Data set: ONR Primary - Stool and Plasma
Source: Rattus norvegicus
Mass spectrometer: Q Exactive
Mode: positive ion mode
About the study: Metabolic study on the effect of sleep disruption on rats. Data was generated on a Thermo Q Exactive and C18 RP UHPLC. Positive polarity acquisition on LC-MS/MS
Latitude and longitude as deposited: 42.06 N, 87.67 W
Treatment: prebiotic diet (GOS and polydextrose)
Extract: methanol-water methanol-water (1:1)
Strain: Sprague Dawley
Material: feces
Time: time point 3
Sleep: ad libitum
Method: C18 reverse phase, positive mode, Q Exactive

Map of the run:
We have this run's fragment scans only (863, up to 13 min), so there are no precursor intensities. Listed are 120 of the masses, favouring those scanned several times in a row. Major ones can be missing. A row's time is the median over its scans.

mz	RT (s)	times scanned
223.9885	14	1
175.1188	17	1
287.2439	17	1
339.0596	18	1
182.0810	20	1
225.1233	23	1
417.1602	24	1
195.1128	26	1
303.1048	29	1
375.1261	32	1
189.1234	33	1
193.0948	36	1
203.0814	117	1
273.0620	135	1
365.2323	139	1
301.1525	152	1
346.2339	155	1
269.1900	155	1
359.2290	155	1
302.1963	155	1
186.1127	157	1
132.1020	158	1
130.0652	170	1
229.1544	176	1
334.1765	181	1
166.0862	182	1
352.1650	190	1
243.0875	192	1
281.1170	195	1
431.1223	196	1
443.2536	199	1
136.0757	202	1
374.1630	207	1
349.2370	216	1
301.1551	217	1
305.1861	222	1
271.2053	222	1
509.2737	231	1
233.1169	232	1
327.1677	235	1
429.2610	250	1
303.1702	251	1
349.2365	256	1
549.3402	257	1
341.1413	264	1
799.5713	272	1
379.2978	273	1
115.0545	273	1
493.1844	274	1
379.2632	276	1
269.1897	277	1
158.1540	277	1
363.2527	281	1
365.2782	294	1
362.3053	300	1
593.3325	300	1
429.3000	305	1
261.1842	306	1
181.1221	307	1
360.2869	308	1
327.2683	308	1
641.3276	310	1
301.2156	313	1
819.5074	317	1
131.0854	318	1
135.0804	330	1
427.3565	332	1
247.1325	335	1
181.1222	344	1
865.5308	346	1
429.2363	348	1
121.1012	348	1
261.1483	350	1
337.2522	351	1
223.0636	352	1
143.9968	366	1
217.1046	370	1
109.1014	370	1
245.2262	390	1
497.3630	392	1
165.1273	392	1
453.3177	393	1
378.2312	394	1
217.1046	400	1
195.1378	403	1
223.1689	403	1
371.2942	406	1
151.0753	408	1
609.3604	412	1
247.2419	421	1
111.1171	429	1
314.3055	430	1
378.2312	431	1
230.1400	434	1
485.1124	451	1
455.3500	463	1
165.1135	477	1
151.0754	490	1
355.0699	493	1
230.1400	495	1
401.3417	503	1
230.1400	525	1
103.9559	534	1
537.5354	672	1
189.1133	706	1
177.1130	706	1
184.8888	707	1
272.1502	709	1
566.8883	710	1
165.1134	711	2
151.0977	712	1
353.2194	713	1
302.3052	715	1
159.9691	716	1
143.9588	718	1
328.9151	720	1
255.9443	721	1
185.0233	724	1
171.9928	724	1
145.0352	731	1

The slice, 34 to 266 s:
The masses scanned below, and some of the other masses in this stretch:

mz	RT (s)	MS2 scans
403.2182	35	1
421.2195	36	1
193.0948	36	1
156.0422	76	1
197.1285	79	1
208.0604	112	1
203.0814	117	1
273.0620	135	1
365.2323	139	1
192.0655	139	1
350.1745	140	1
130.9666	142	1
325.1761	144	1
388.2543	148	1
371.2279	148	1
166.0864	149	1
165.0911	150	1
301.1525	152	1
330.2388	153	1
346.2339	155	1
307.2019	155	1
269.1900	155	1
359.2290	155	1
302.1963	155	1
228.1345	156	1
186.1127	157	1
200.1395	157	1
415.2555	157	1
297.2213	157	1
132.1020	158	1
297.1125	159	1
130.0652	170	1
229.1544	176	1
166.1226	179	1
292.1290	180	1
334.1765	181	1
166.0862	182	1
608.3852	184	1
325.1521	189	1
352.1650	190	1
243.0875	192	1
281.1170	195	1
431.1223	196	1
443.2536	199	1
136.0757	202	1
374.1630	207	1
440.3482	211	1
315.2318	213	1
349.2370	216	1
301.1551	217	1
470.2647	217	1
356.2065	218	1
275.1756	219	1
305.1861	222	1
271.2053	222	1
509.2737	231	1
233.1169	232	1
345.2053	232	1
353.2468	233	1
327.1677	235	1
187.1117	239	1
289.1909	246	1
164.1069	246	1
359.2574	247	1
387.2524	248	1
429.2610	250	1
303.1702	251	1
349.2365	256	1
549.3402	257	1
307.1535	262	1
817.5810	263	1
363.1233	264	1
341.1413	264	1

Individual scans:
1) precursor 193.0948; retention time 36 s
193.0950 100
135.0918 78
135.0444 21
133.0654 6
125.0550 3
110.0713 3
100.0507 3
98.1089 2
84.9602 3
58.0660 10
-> The ion is C8H14N2NaO2+. This ion alone may not settle the call. (p = 0.98).
Peaks:
193.0950: C8H14N2NaO2+ precursor
135.0918: C8H11N2+
58.0660: C3H8N+

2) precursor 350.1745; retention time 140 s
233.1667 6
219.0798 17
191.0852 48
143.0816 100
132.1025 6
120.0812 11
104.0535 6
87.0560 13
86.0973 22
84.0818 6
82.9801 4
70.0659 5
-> Likely formula C14H27N3O5S ([M+H]+, ion C14H28N3O5S+). (p = 0.99).
Peaks:
219.0798: C8H15N2O3S+
191.0852: C7H15N2O2S+
143.0816: C6H11N2O2+
132.1025: C6H14NO2+
120.0812: C8H10N+
104.0535: C4H10NS+
87.0560: C3H7N2O+
86.0973: C5H12N+
84.0818: C5H10N+
70.0659: C4H8N+
Possible structures for C14H27N3O5S [M+H]+ (probability):
0.20 Ser-Met-Leu, CSCCC(NC(=O)C(N)CO)C(=O)NC(CC(C)C)C(=O)O
0.10 Ser-Met-Ile, CCC(C)C(NC(=O)C(CCSC)NC(=O)C(N)CO)C(=O)O
0.70 other

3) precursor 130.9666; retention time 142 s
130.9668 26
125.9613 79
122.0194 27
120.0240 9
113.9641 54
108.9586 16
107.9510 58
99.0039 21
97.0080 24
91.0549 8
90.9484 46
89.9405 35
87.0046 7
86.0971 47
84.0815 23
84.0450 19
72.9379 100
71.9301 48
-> Probably not a sample metabolite as such: iron adduct ion, FeC2H5NO2+. (p = 0.97)

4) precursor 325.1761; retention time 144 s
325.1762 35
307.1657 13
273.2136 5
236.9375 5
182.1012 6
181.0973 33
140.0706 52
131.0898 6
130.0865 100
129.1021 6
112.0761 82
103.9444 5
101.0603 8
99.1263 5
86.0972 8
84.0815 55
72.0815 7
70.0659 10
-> Tentative composition C16H25N2O5+. (p = 0.63).
Peaks:
325.1762: C16H25N2O5+ precursor
307.1657: C16H23N2O4+ loss of H2O
181.0973: C9H13N2O2+
140.0706: C7H10NO2+
130.0865: C6H12NO2+
129.1021: C6H13N2O+
112.0761: C6H10NO+
101.0603: C5H9O2+
86.0972: C5H12N+
84.0815: C5H10N+
72.0815: C4H10N+
70.0659: C4H8N+

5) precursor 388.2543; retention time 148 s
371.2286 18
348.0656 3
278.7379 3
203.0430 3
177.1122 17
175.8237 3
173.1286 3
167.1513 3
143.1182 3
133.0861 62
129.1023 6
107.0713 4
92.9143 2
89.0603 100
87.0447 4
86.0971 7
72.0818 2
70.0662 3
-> [M+NH4]+ of C16H34O9, probably Octaethylene glycol, OCCOCCOCCOCCOCCOCCOCCOCCO. (p = 0.89). Likely class: Organooxygen compounds.
Peaks:
371.2286: C16H35O9+ loss of NH3
177.1122: C8H17O4+ from *CCOCCOCCOCCO
133.0861: C6H13O3+ from *CCOCCOCCO
107.0713: C4H11O3+ from *OCCOCCO
89.0603: C4H9O2+ from *CCOCCO
87.0447: C4H7O2+
Possible structures for C16H34O9 [M+NH4]+ (probability):
0.89 Octaethylene glycol, OCCOCCOCCOCCOCCOCCOCCOCCO
0.11 other

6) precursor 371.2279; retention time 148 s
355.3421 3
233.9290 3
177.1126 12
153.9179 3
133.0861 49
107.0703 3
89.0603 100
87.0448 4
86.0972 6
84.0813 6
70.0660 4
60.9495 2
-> Appears at about the same time as scan 5, and together they fit one molecule, C16H34O9, as [M+NH4]+ there and [M+H]+ here. Best structure, with high confidence: Octaethylene glycol, OCCOCCOCCOCCOCCOCCOCCOCCO (C16H34O9, [M+H]+). (p = 0.91). Likely class: Organooxygen compounds.
Peaks:
177.1126: C8H17O4+ from *CCOCCOCCOCCO
133.0861: C6H13O3+ from *CCOCCOCCO
89.0603: C4H9O2+ from *CCOCCO
87.0448: C4H7O2+
Possible structures for C16H34O9 [M+H]+ (probability):
0.91 Octaethylene glycol, OCCOCCOCCOCCOCCOCCOCCOCCO
0.09 other

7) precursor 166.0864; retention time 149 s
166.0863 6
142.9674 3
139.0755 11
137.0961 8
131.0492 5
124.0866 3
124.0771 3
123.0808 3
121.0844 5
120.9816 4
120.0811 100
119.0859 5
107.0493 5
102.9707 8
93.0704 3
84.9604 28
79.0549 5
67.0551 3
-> [M+H]+ of C9H11NO2, probably Phenylalanine, NC(Cc1ccccc1)C(=O)O. (p = 0.81).
Peaks:
166.0863: C9H12NO2+ precursor
139.0755: C8H11O2+ loss of HCN
131.0492: C9H7O+ loss of H2O + NH3
120.0811: C8H10N+ phenylalanine immonium
107.0493: C7H7O+ loss of C2H5NO
79.0549: C6H7+ from *c1ccccc1
Possible structures for C9H11NO2 [M+H]+ (probability):
0.81 Phenylalanine, NC(Cc1ccccc1)C(=O)O
0.19 other

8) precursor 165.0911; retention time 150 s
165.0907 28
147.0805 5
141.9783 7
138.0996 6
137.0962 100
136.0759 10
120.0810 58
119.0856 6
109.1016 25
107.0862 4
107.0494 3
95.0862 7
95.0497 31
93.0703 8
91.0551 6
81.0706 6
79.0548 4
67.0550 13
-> Neutral losses: CO to 137.0962. Low-mass fragments fit 137.0962 C9H13O+, 136.0759 C8H10NO+, 120.0810 C8H10N+, 119.0856 C9H11+, 109.1016 C8H13+, 95.0862 C7H11+, 95.0497 C6H7O+, 93.0703 C7H9+, 81.0706 C6H9+. Commonly read as 120.0810 (phenylalanine immonium), though other structures fit.

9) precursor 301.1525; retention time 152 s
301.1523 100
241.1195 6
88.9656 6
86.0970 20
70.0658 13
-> Likely formula C15H22N2O3 ([M+Na]+, ion C15H22N2NaO3+). (p = 0.74).
Peaks:
301.1523: C15H22N2NaO3+ precursor
86.0970: C5H12N+
70.0658: C4H8N+
Possible structures for C15H22N2O3 [M+Na]+ (probability):
0.31 tolycaine, CCN(CC)CC(=O)Nc1c(C)cccc1C(=O)OC
0.69 other

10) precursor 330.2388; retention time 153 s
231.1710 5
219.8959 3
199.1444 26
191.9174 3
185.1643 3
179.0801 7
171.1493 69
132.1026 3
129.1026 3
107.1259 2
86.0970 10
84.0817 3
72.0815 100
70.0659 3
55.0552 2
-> Likely formula C16H31N3O4 ([M+H]+, ion C16H32N3O4+). (p = 0.99).
Peaks:
231.1710: C11H23N2O3+ loss of C5H9NO
199.1444: C10H19N2O2+
171.1493: C9H19N2O+
86.0970: C5H12N+
72.0815: C4H10N+
Possible structures for C16H31N3O4 [M+H]+ (probability):
0.29 Val-Val-Leu, CC(C)CC(NC(=O)C(NC(=O)C(N)C(C)C)C(C)C)C(=O)O
0.18 Val-Val-Ile, CCC(C)C(NC(=O)C(NC(=O)C(N)C(C)C)C(C)C)C(=O)O
0.53 other

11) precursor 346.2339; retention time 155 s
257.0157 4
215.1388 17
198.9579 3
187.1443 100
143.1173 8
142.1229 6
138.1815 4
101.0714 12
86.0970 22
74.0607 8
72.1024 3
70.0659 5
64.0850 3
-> [M+H]+ of C16H31N3O5; a weak lead is Thr-Ile-Leu, CCC(C)C(NC(=O)C(N)C(C)O)C(=O)NC(CC(C)C)C(=O)O or something close to it. (p = 0.51).
Peaks:
215.1388: C10H19N2O3+
187.1443: C9H19N2O2+
143.1173: C7H15N2O+
142.1229: C8H16NO+
101.0714: C4H9N2O+
86.0970: C5H12N+
74.0607: C3H8NO+
70.0659: C4H8N+
Possible structures for C16H31N3O5 [M+H]+ (probability):
0.09 Thr-Ile-Leu, CCC(C)C(NC(=O)C(N)C(C)O)C(=O)NC(CC(C)C)C(=O)O
0.05 Thr-Ile-Ile, CCC(C)C(NC(=O)C(NC(=O)C(N)C(C)O)C(C)CC)C(=O)O
0.05 Thr-Leu-Leu, CC(C)CC(NC(=O)C(CC(C)C)NC(=O)C(N)C(C)O)C(=O)O
0.04 Thr-Leu-Ile, CCC(C)C(NC(=O)C(CC(C)C)NC(=O)C(N)C(C)O)C(=O)O
0.77 other

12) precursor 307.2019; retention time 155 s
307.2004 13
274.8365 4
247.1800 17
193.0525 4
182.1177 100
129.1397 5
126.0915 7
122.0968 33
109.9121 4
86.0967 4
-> Tentative composition C17H27N2O3+. (p = 0.51).
Peaks:
307.2004: C17H27N2O3+ precursor
182.1177: C10H16NO2+
129.1397: C7H17N2+
126.0915: C7H12NO+
122.0968: C8H12N+
86.0967: C5H12N+

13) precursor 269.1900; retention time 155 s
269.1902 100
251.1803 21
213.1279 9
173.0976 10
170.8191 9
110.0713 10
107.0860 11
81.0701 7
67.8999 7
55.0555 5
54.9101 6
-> Tentative composition C19H25O+. (p = 0.74).
Peaks:
269.1902: C19H25O+ precursor
251.1803: C19H23+ loss of H2O
213.1279: C15H17O+ loss of C4H8
107.0860: C8H11+
81.0701: C6H9+
Possible structures (probability):
0.42 C=C1CCC2C3CCC4=CC(=O)CCC4=C3CCC12C as [M+H]+
0.12 6-Dehydrotestosterone, CC12CCC(=O)C=C1C=CC1C2CCC2(C)C(O)CCC12 as [M+H-H2O]+
0.46 other

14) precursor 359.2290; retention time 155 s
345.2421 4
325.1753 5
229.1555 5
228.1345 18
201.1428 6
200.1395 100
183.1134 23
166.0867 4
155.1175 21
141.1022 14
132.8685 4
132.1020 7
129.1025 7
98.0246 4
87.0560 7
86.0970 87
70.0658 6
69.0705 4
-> [M+H]+ of C16H30N4O5; a weak lead is Asn-Leu-Ile, CCC(C)C(NC(=O)C(CC(C)C)NC(=O)C(N)CC(N)=O)C(=O)O or something close to it. (p = 0.52). Likely class: Polypeptides.
Peaks:
229.1555: C11H21N2O3+
228.1345: C10H18N3O3+
200.1395: C9H18N3O2+
183.1134: C9H15N2O2+
166.0867: C9H12NO2+
155.1175: C8H15N2O+
141.1022: C7H13N2O+
132.1020: C6H14NO2+
129.1025: C6H13N2O+
87.0560: C3H7N2O+
86.0970: C5H12N+
70.0658: C4H8N+
69.0705: C5H9+

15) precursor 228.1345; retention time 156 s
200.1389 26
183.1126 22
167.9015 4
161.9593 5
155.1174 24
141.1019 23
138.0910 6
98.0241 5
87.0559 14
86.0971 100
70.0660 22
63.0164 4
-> Neutral losses: CH3NO to 183.1126. Low-mass fragments fit 98.0241 C4H4NO2+, 87.0559 C3H7N2O+, 86.0971 C5H12N+. Commonly read as 86.0971 (leucine or isoleucine immonium), though other structures fit.

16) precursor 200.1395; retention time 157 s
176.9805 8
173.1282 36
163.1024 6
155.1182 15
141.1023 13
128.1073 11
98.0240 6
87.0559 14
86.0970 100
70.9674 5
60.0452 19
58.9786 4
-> The ion is C9H18N3O2+. (p = 0.95).
Peaks:
173.1282: C8H17N2O2+ loss of HCN
155.1182: C8H15N2O+ loss of CH3NO
141.1023: C7H13N2O+ loss of C2H5NO
128.1073: C7H14NO+ loss of C2H4N2O
98.0240: C4H4NO2+
87.0559: C3H7N2O+
86.0970: C5H12N+
60.0452: C2H6NO+

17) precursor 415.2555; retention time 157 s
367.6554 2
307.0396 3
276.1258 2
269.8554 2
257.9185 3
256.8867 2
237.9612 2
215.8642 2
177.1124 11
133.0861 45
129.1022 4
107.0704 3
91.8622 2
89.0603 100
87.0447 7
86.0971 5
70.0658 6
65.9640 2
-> Low-mass fragments fit 133.0861 C6H13O3+, 89.0603 C4H9O2+, 87.0447 C4H7O2+, 70.0658 C4H8N+. Commonly read as 133.0861 (polyethylene glycol unit), 89.0603 (polyethylene glycol unit), though other structures fit.

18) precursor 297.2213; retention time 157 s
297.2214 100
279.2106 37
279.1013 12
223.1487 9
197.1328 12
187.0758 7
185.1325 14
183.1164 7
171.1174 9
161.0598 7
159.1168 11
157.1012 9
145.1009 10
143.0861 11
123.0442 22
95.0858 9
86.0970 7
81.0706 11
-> Neutral losses: H2O to 279.2106. Low-mass fragments fit 171.1174 C13H15+, 159.1168 C12H15+, 157.1012 C12H13+, 143.0861 C11H11+, 95.0858 C7H11+, 86.0970 C5H12N+, 81.0706 C6H9+. Commonly read as 86.0970 (leucine or isoleucine immonium), though other structures fit.

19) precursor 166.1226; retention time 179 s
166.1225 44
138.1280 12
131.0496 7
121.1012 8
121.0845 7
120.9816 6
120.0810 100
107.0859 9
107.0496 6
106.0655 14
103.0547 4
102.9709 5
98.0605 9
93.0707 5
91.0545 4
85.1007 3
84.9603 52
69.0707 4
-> The ion is C10H16NO+. (p = 1.00).
Peaks:
166.1225: C10H16NO+ precursor
138.1280: C9H16N+ loss of CO
121.1012: C9H13+ loss of CH3NO
120.0810: C8H10N+ loss of C2H6O
107.0859: C8H11+ loss of C2H5NO
107.0496: C7H7O+ loss of C3H9N
106.0655: C7H8N+ loss of C3H8O
103.0547: C8H7+
98.0605: C5H8NO+ loss of C5H8
93.0707: C7H9+ loss of C3H7NO

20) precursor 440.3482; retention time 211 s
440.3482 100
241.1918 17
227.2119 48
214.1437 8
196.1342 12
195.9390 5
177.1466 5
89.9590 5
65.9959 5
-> Ranked ion formulas (unconfirmed): C24H46N3O4+, score 0.67. The first would be C24H45N3O4 as [M+H]+. Under C24H46N3O4+: fragment formulas: 241.1918 C13H25N2O2+, 227.2119 C13H27N2O+, 214.1437 C11H20NO3+, 196.1342 C11H18NO2+.

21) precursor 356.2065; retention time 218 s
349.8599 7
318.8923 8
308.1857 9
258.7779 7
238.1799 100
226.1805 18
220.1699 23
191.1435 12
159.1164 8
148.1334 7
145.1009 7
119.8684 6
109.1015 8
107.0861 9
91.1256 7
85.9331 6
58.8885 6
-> The ion is C18H30NO6+. (p = 0.99).
Peaks:
308.1857: C17H26NO4+ loss of CH4O2
238.1799: C14H24NO2+
226.1805: C13H24NO2+
220.1699: C14H22NO+
191.1435: C13H19O+
159.1164: C12H15+
148.1334: C7H18NO2+
145.1009: C11H13+
109.1015: C8H13+
107.0861: C8H11+

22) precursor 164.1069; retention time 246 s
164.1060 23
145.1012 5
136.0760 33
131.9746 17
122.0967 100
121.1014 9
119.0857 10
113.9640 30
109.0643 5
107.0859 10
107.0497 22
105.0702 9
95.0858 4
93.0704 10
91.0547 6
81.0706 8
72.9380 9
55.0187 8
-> The ion is C10H14NO+. (p = 1.00).
Peaks:
164.1060: C10H14NO+ precursor
136.0760: C8H10NO+ loss of C2H4
122.0967: C8H12N+ loss of C2H2O
121.1014: C9H13+ loss of HNCO
119.0857: C9H11+ loss of CH3NO
109.0643: C7H9O+ loss of C3H5N
107.0859: C8H11+ loss of C2H3NO
107.0497: C7H7O+ loss of C3H7N
105.0702: C8H9+ loss of C2H5NO
95.0858: C7H11+ loss of C3H3NO
93.0704: C7H9+ loss of C3H5NO
91.0547: C7H7+ loss of C3H7NO
81.0706: C6H9+ loss of C4H5NO
55.0187: C3H3O+

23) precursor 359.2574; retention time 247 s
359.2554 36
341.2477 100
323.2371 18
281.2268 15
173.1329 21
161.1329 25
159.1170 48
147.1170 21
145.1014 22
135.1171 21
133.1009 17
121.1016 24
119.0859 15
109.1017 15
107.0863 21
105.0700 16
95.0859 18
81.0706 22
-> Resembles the [M+H]+ spectrum of 9-acetyl-17-hydroxy-10,14-dimethyl-20-oxahexacyclo[11.9.0.0<2,10>.0<4,9>.0<14, 19>.0<19,21>]docosane (CC(=O)C12CCCCC1CC1C3CC4OC45CC(O)CCC5(C)C3CCC12C, m/z 387.2894); the precursor differs by -C2H4. Formula C23H34O3, [M+H]+. The formula is firmer than the structure.
Peaks:
359.2554: C23H35O3+ precursor
341.2477: C23H33O2+ loss of H2O
323.2371: C23H31O+ loss of 2 H2O
281.2268: C21H29+ loss of C2H6O3
173.1329: C13H17+
161.1329: C12H17+
159.1170: C12H15+
147.1170: C11H15+
145.1014: C11H13+
135.1171: C10H15+
133.1009: C10H13+
121.1016: C9H13+
119.0859: C9H11+
109.1017: C8H13+
107.0863: C8H11+
105.0700: C8H9+
95.0859: C7H11+
81.0706: C6H9+

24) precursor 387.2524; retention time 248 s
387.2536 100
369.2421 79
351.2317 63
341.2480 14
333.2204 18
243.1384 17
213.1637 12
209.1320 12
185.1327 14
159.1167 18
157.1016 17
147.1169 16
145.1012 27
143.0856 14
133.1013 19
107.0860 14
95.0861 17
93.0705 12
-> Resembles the [M+H-2H2O]+ spectrum of 3-alpha-7-beta-12-keto (CC(CCC(=O)O)C1CCC2C3C(O)CC4CC(O)CCC4(C)C3CC(=O)C12C, m/z 371.2581); the precursor differs by +O. Ion formula C24H35O4+. The formula is firmer than the structure.
Peaks:
387.2536: C24H35O4+ precursor
369.2421: C24H33O3+ loss of H2O
351.2317: C24H31O2+ loss of 2 H2O
341.2480: C23H33O2+ loss of CH2O2
243.1384: C16H19O2+
213.1637: C16H21+
185.1327: C14H17+
159.1167: C12H15+
157.1016: C12H13+
147.1169: C11H15+
145.1012: C11H13+
143.0856: C11H11+
133.1013: C10H13+
107.0860: C8H11+
95.0861: C7H11+

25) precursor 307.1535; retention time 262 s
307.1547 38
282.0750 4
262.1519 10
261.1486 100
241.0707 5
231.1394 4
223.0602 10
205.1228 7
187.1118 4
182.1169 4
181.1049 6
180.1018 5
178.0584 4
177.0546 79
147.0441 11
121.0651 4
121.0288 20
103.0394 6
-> The ion is C17H23O5+. (p = 0.99).
Peaks:
307.1547: C17H23O5+ precursor
261.1486: C16H21O3+ loss of CH2O2
223.0602: C11H11O5+ loss of C6H12
205.1228: C13H17O2+
177.0546: C10H9O3+
147.0441: C9H7O2+
121.0288: C7H5O2+
103.0394: C4H7O3+

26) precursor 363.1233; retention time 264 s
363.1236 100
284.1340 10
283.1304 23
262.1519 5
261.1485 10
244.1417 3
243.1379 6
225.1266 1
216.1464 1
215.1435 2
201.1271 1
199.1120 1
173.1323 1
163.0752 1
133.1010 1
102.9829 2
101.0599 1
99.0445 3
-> Likely formula C17H24O5S ([M+Na]+, ion C17H24NaO5S+). This ion alone may not settle the call. (p = 0.90).
Peaks:
363.1236: C17H24NaO5S+ precursor
283.1304: C16H20NaO3+ loss of CH4O2S
261.1485: C16H21O3+
243.1379: C16H19O2+
215.1435: C15H19O+
133.1010: C10H13+
102.9829: CH4NaO2S+
99.0445: C5H7O2+

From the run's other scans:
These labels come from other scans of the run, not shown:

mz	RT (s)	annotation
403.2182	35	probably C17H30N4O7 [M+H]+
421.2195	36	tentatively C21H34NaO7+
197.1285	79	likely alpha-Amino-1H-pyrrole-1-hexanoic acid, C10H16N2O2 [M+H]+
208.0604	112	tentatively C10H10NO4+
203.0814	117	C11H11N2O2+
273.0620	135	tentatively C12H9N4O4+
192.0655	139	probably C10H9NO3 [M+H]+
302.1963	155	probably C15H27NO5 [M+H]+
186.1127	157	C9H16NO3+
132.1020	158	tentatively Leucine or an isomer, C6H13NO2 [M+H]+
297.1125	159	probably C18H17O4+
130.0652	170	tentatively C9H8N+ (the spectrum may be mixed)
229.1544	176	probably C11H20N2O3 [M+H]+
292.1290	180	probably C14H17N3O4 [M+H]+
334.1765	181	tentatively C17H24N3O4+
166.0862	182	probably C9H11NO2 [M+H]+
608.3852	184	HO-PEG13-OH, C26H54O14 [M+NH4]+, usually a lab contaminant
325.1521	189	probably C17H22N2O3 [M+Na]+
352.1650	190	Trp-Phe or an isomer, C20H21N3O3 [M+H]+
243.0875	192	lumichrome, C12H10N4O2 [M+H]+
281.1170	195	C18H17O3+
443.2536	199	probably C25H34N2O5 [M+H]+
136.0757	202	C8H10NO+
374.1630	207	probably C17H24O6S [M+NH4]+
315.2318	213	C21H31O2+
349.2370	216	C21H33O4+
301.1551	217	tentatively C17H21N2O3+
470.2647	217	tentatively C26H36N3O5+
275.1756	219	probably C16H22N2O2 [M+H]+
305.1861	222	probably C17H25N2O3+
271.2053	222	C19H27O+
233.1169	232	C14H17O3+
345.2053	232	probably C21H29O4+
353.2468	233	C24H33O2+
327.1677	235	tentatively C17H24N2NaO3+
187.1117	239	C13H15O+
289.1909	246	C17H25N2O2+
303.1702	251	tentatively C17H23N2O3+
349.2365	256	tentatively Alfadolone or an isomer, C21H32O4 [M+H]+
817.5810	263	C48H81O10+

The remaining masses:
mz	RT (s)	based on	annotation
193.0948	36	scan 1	probably C8H14N2NaO2+
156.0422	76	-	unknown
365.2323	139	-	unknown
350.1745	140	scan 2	probably C14H27N3O5S [M+H]+
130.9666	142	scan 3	probably an iron adduct ion
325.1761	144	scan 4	tentatively C16H25N2O5+
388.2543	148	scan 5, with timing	probably [M+NH4]+ of the molecule that gives 371.2279 (Octaethylene glycol), usually a lab contaminant
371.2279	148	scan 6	Octaethylene glycol, C16H34O9 [M+H]+, usually a lab contaminant
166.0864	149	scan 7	likely Phenylalanine, C9H11NO2 [M+H]+
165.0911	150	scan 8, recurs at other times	unknown (perhaps background, or a peak's tail)
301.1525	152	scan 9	probably C15H22N2O3 [M+Na]+
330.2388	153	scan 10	probably C16H31N3O4 [M+H]+
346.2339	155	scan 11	tentatively Thr-Ile-Leu or an isomer, C16H31N3O5 [M+H]+
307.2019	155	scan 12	tentatively C17H27N2O3+
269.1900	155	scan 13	tentatively C19H25O+
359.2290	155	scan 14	tentatively Asn-Leu-Ile or an isomer, C16H30N4O5 [M+H]+
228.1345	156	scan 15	unknown
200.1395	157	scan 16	C9H18N3O2+
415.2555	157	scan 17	unknown
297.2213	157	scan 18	unknown
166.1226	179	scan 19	C10H16NO+
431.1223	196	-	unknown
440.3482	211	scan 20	unknown
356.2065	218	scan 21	C18H30NO6+
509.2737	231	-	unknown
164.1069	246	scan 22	C10H14NO+
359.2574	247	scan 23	probably C23H34O3 [M+H]+
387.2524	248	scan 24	C24H35O4+
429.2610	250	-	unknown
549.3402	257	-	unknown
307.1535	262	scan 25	C17H23O5+
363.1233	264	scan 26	probably C17H24O5S [M+Na]+
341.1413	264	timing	probably [M+H]+ of the molecule that gives 363.1233 (C17H24O5S)

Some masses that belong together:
- At 148 s, 2 masses probably come from one molecule, Octaethylene glycol (C16H34O9), usually a lab contaminant: 371.2279 [M+H]+ and 388.2543 [M+NH4]+.
- At 264 s, 2 masses probably come from one molecule, C17H24O5S: 363.1233 [M+Na]+ and 341.1413 [M+H]+.